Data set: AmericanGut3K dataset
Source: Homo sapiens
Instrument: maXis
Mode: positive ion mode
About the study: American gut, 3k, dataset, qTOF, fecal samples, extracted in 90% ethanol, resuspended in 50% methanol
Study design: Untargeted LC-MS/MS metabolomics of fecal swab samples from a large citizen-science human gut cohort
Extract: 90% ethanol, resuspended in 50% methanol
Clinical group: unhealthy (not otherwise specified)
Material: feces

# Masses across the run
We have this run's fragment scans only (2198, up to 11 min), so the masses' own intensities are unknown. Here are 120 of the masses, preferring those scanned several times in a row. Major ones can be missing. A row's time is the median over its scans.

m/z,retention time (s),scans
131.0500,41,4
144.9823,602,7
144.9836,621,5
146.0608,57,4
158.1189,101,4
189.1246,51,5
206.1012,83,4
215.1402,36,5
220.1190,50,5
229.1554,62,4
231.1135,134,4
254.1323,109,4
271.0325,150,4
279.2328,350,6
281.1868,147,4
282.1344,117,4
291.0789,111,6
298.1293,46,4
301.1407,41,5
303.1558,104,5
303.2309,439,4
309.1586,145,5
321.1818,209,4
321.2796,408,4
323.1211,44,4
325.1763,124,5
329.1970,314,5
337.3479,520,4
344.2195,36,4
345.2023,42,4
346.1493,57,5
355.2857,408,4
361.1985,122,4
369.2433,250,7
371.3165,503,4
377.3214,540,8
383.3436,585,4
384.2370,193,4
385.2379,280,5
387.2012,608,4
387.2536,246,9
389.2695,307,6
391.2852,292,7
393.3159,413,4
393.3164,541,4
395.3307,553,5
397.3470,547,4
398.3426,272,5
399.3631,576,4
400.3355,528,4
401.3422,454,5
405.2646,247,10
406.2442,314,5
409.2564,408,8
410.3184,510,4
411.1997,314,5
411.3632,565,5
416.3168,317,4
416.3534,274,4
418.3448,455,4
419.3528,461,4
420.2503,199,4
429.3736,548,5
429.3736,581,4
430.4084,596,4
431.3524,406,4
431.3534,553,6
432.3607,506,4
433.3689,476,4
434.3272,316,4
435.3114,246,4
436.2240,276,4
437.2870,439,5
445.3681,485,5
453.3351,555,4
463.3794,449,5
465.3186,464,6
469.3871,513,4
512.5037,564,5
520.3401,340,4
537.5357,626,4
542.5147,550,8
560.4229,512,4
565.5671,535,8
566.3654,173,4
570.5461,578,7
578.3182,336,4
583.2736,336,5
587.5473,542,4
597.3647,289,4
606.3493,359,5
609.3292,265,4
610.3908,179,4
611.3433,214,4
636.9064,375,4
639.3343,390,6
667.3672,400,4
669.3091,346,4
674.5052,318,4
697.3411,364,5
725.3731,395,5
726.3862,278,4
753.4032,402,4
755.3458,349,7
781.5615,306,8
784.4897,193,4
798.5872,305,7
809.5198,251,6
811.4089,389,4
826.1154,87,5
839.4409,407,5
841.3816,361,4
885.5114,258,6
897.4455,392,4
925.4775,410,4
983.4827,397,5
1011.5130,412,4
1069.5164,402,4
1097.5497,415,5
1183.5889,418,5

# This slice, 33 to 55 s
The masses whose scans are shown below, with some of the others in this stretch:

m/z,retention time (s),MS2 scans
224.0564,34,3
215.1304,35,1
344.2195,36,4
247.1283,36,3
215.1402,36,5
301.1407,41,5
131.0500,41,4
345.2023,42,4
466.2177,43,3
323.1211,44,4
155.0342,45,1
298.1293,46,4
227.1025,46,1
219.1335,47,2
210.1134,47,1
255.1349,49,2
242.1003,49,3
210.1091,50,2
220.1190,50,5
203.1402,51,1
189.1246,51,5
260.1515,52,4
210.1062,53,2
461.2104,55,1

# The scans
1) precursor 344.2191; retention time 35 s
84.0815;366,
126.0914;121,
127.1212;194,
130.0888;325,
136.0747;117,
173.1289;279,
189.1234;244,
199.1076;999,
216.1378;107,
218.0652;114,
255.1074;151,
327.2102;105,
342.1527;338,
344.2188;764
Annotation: Fragments with one fitting formula: 84.0815 C5H10N+. Formula: undetermined. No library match.

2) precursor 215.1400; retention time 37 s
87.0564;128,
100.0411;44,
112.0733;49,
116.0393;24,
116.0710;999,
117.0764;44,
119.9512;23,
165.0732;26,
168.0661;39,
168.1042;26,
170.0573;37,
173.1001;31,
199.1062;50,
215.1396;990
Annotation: C10H19N2O3+; most likely C10H18N2O3 as [M+H]+. No structure assigned. (p = 0.83). Class: Carboxylic acids and derivatives.
Peak formulas, by exact mass:
215.1396 C10H19N2O3+ precursor
116.0710 C5H10NO2+ loss of C5H9NO
87.0564 C3H7N2O+

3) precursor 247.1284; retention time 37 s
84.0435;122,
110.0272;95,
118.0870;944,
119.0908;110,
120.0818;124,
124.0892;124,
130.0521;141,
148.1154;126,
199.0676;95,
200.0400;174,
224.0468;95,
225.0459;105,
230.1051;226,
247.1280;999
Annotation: Neutral losses: C5H7NO3 to 118.0870. Fragments with one fitting formula: 120.0818 C8H10N+, 118.0870 C5H12NO2+. Formula candidates: C10H19N2O5+, score 0.33. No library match.

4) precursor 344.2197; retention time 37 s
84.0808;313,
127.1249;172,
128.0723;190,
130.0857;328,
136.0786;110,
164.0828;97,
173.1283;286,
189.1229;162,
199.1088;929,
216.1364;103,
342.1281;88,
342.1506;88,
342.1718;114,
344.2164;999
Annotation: Fragments with one fitting formula: 84.0808 C5H10N+. Formula: undetermined. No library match.

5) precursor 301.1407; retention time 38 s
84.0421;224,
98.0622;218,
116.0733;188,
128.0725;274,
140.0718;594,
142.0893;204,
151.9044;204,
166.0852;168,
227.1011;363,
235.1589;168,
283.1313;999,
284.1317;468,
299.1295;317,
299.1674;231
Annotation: Neutral losses: H2O to 283.1313, C8H13NO5 to 98.0622. Fragments with one fitting formula: 140.0718 C7H10NO2+. Formula: undetermined. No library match.

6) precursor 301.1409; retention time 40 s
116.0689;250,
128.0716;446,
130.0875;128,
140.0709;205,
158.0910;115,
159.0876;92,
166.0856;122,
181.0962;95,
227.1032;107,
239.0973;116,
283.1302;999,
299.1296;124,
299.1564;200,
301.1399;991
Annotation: Neutral losses: H2O to 283.1302. Fragments with one fitting formula: 130.0875 C6H12NO2+, 128.0716 C6H10NO2+. Formula candidates: C13H21N2O6+, score 0.28. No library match.

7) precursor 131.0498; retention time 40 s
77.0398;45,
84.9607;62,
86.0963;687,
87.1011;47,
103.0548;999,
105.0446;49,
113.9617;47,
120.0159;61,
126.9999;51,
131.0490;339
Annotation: Neutral losses: CO to 103.0548. Fragments with one fitting formula: 103.0548 C8H7+. Formula: undetermined. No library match.

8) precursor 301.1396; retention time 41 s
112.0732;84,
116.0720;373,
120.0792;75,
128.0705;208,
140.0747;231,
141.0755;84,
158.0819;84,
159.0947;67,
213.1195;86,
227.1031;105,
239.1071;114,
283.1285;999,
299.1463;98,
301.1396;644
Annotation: Formula candidates: C13H21N2O6+, score 0.93. If right, neutral C13H20N2O6, [M+H]+. If C13H21N2O6+: fragment formulas: 283.1285 C13H19N2O5+, 227.1031 C10H15N2O4+, 158.0819 C7H12NO3+, 128.0705 C6H10NO2+, 116.0720 C5H10NO2+. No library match.

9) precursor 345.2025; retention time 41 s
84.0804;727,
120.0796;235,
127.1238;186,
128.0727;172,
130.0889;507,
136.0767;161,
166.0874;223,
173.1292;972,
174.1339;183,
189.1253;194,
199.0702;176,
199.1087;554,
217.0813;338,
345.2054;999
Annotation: Fragments with one fitting formula: 136.0767 C8H10NO+, 127.1238 C7H15N2+, 84.0804 C5H10N+. Formula candidates: C16H29N2O6+, score 0.25. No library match.

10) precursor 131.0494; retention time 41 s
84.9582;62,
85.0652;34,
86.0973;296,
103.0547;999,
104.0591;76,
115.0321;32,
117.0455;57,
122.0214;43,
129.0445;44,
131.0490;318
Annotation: Neutral losses: CO to 103.0547. Fragments with one fitting formula: 117.0455 C7H5N2+, 103.0547 C8H7+. Formula: undetermined. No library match.

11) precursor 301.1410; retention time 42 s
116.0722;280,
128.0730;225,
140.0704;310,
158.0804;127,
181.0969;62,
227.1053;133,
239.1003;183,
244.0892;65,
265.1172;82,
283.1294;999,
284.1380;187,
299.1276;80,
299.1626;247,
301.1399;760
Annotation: Fragments with one fitting formula: 116.0722 C5H10NO2+. Formula candidates: C13H21N2O6+, score 0.39. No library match.

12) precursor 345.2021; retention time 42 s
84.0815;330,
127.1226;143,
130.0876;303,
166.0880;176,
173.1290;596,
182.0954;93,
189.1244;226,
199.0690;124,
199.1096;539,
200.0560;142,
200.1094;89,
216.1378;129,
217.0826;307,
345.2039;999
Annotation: Fragments with one fitting formula: 166.0880 C9H12NO2+, 130.0876 C6H12NO2+, 127.1226 C7H15N2+, 84.0815 C5H10N+. Formula candidates: C16H29N2O6+, score 0.36. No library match.

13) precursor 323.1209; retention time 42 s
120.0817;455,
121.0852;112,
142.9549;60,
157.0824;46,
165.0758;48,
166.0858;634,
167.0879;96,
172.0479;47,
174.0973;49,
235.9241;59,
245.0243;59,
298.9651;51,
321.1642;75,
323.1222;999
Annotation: Fragments with one fitting formula: 120.0817 C8H10N+. Formula: undetermined. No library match.

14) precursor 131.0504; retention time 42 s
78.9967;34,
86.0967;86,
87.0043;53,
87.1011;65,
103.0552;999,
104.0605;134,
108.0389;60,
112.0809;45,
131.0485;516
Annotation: Neutral losses: CO to 103.0552. Fragments with one fitting formula: 103.0552 C8H7+. Formula: undetermined. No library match.

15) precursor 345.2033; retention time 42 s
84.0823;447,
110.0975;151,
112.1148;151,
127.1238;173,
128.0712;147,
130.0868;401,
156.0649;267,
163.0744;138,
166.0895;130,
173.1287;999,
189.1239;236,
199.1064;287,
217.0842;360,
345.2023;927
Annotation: Tentative composition C16H29N2O6+. This spectrum alone may not be enough to confirm it. (p = 0.62).
Peak formulas, by exact mass:
345.2023 C16H29N2O6+ precursor
217.0842 C8H13N2O5+
189.1239 C8H17N2O3+
173.1287 C8H17N2O2+
130.0868 C6H12NO2+
128.0712 C6H10NO2+
127.1238 C7H15N2+
110.0975 C7H12N+

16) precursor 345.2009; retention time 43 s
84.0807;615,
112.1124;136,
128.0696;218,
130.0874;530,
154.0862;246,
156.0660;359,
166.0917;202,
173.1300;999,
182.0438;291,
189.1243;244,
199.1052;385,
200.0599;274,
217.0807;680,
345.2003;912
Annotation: Fragments with one fitting formula: 130.0874 C6H12NO2+, 112.1124 C7H14N+, 84.0807 C5H10N+. Formula: undetermined. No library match.

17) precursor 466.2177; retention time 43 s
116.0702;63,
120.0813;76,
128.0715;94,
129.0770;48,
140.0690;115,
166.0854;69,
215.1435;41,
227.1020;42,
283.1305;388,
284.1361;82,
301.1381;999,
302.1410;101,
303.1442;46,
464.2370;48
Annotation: Fragments with one fitting formula: 128.0715 C6H10NO2+, 120.0813 C8H10N+, 116.0702 C5H10NO2+. Formula: undetermined. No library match.

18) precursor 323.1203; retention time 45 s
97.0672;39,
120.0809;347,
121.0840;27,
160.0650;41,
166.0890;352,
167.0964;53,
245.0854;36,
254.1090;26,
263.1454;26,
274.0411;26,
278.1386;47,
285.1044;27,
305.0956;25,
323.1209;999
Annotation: Fragments with one fitting formula: 120.0809 C8H10N+. Formula: undetermined. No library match.

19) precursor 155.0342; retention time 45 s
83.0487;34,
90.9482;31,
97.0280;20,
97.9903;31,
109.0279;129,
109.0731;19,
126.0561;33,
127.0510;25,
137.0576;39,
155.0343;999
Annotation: Tentative composition C7H7O4+. (p = 0.74).
Peak formulas, by exact mass:
155.0343 C7H7O4+ precursor
109.0279 C6H5O2+ loss of CH2O2
97.0280 C5H5O2+ loss of C2H2O2
83.0487 C5H7O+ loss of C2O3

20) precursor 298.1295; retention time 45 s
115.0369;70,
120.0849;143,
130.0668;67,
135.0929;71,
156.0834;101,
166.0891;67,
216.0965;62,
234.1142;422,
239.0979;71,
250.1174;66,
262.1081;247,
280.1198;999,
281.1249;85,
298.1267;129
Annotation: Tentative composition C14H20NO6+. (p = 0.84).
Ranked candidates for C14H19NO6 [M+H]+:
COc1ccc(C=NC2C(O)OC(CO)C(O)C2O)cc1 14%
none of these 86%
Peak formulas, by exact mass:
298.1267 C14H20NO6+ precursor
280.1198 C14H18NO5+ loss of H2O
262.1081 C14H16NO4+ loss of 2 H2O
234.1142 C13H16NO3+ loss of CH2O2 + H2O

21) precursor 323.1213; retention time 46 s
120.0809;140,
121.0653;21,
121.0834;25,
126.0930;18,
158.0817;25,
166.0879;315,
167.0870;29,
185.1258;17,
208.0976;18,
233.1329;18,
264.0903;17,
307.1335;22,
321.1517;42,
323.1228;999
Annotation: Fragments with one fitting formula: 126.0930 C7H12NO+, 120.0809 C8H10N+. Formula: undetermined. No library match.

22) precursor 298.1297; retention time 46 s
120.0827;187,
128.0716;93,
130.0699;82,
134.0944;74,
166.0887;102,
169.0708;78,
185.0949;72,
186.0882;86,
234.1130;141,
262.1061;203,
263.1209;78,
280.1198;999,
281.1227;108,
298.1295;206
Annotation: Tentative composition C14H20NO6+. (p = 0.83).
Peak formulas, by exact mass:
298.1295 C14H20NO6+ precursor
280.1198 C14H18NO5+ loss of H2O
234.1130 C13H16NO3+ loss of CH2O2 + H2O
169.0708 C5H13O6+
128.0716 C6H10NO2+

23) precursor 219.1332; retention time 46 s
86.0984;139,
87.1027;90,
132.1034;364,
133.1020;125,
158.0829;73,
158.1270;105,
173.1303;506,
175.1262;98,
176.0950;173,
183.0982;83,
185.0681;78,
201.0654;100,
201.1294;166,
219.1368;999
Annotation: Formula: undetermined. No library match.

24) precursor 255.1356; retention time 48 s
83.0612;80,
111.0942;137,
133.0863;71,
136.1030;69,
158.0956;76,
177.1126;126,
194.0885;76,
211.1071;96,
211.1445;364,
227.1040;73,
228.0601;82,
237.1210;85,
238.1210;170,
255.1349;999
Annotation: Neutral losses: C2H4 to 227.1040. Fragments with one fitting formula: 83.0612 C4H7N2+. Formula: undetermined. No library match.

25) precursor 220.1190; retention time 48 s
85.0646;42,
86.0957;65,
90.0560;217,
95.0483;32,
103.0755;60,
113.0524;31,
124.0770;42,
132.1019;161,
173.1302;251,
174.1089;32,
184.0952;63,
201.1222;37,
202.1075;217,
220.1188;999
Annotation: Composition C9H18NO5+; not identified further. (p = 0.99).
Peak formulas, by exact mass:
220.1188 C9H18NO5+ precursor
202.1075 C9H16NO4+ loss of H2O
132.1019 C6H14NO2+ loss of C3H4O3
124.0770 C7H10NO+
103.0755 C5H11O2+
90.0560 C3H8NO2+
85.0646 C5H9O+

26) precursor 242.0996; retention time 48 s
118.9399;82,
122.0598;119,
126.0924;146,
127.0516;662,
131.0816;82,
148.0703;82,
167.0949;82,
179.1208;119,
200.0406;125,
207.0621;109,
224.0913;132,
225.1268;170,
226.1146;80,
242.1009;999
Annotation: Tentative composition C9H17NNaO5+. A better scan would help confirm this. (p = 0.87).
Peak formulas, by exact mass:
242.1009 C9H17NNaO5+ precursor
224.0913 C9H15NNaO4+ loss of H2O
167.0949 C9H13NO2+•
126.0924 C7H12NO+
122.0598 C7H8NO+

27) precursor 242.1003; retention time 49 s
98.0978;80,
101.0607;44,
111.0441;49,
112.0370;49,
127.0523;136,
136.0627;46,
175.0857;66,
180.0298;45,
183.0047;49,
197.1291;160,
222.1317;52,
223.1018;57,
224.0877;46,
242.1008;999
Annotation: Composition C9H17NNaO5+; not identified further. A better scan would help confirm this.

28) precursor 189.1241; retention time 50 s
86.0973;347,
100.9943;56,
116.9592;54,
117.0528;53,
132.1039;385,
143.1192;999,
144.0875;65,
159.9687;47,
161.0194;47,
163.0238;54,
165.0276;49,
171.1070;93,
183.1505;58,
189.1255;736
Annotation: Likely Gly-Leu, CC(C)CC(NC(=O)CN)C(=O)O or a close isomer (C8H16N2O3, [M+H]+). (p = 0.76). Class: Carboxylic acids and derivatives. A better scan would help confirm this.
Peak formulas, by exact mass:
189.1255 C8H17N2O3+ precursor
143.1192 C7H15N2O+ loss of CH2O2
86.0973 C5H12N+

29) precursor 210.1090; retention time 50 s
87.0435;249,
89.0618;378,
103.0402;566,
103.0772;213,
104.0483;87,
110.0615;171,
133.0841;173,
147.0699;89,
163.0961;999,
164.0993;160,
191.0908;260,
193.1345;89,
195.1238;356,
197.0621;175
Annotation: Fragments with one fitting formula: 103.0402 C4H7O3+, 87.0435 C4H7O2+. Formula: undetermined. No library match.

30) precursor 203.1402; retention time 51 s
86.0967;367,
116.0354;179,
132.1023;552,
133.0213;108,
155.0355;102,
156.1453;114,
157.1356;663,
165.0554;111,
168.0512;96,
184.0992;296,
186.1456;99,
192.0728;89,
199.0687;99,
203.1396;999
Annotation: C9H19N2O3+; most likely C9H18N2O3 as [M+H]+. No structure assigned.

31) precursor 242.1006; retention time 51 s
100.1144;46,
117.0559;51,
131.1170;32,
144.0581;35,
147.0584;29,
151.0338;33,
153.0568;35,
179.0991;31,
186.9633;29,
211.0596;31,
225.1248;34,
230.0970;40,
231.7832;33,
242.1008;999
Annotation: Composition C9H17NNaO5+; not identified further. A better scan would help confirm this.

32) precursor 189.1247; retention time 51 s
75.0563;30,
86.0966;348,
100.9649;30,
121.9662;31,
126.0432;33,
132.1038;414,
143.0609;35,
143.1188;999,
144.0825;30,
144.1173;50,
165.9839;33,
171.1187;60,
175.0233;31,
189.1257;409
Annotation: C8H17N2O3+; most likely C8H16N2O3 as [M+H]+. No structure assigned. (p = 0.93). Class: Carboxylic acids and derivatives. A better scan would help confirm this.
Ranked candidates for C8H16N2O3 [M+H]+:
Gly-Ile, CCC(C)C(NC(=O)CN)C(=O)O 15%
none of these 85%
Peak formulas, by exact mass:
189.1257 C8H17N2O3+ precursor
143.1188 C7H15N2O+ loss of CH2O2
86.0966 C5H12N+

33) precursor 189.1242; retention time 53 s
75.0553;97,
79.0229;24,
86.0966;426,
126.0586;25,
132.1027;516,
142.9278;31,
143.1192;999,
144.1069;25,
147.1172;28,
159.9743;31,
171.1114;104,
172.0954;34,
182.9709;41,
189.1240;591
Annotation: C8H17N2O3+; most likely C8H16N2O3 as [M+H]+. No structure assigned. (p = 0.90). Class: Carboxylic acids and derivatives. A better scan would help confirm this.
Peak formulas, by exact mass:
189.1240 C8H17N2O3+ precursor
143.1192 C7H15N2O+ loss of CH2O2
132.1027 C6H14NO2+ loss of C2H3NO
86.0966 C5H12N+
75.0553 C2H7N2O+

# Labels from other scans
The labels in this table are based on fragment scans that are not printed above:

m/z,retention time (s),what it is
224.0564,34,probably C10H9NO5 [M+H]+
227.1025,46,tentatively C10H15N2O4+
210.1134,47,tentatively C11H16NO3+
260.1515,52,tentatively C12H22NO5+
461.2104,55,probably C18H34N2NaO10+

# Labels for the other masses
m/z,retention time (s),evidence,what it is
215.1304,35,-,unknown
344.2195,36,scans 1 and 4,unknown
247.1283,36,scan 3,unknown
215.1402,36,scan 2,probably C10H18N2O3 [M+H]+
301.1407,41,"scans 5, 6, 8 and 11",unknown
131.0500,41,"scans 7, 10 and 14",unknown
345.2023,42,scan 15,tentatively C16H29N2O6+
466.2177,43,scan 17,unknown
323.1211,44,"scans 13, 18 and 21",unknown
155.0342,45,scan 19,tentatively C7H7O4+
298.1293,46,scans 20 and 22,tentatively C14H20NO6+
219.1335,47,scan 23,unknown
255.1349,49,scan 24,unknown
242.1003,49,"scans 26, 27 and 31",tentatively C9H17NNaO5+
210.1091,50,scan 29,unknown
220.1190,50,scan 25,C9H18NO5+
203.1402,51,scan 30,probably C9H18N2O3 [M+H]+
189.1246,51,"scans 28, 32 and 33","likely Gly-Leu or an isomer, C8H16N2O3 [M+H]+"
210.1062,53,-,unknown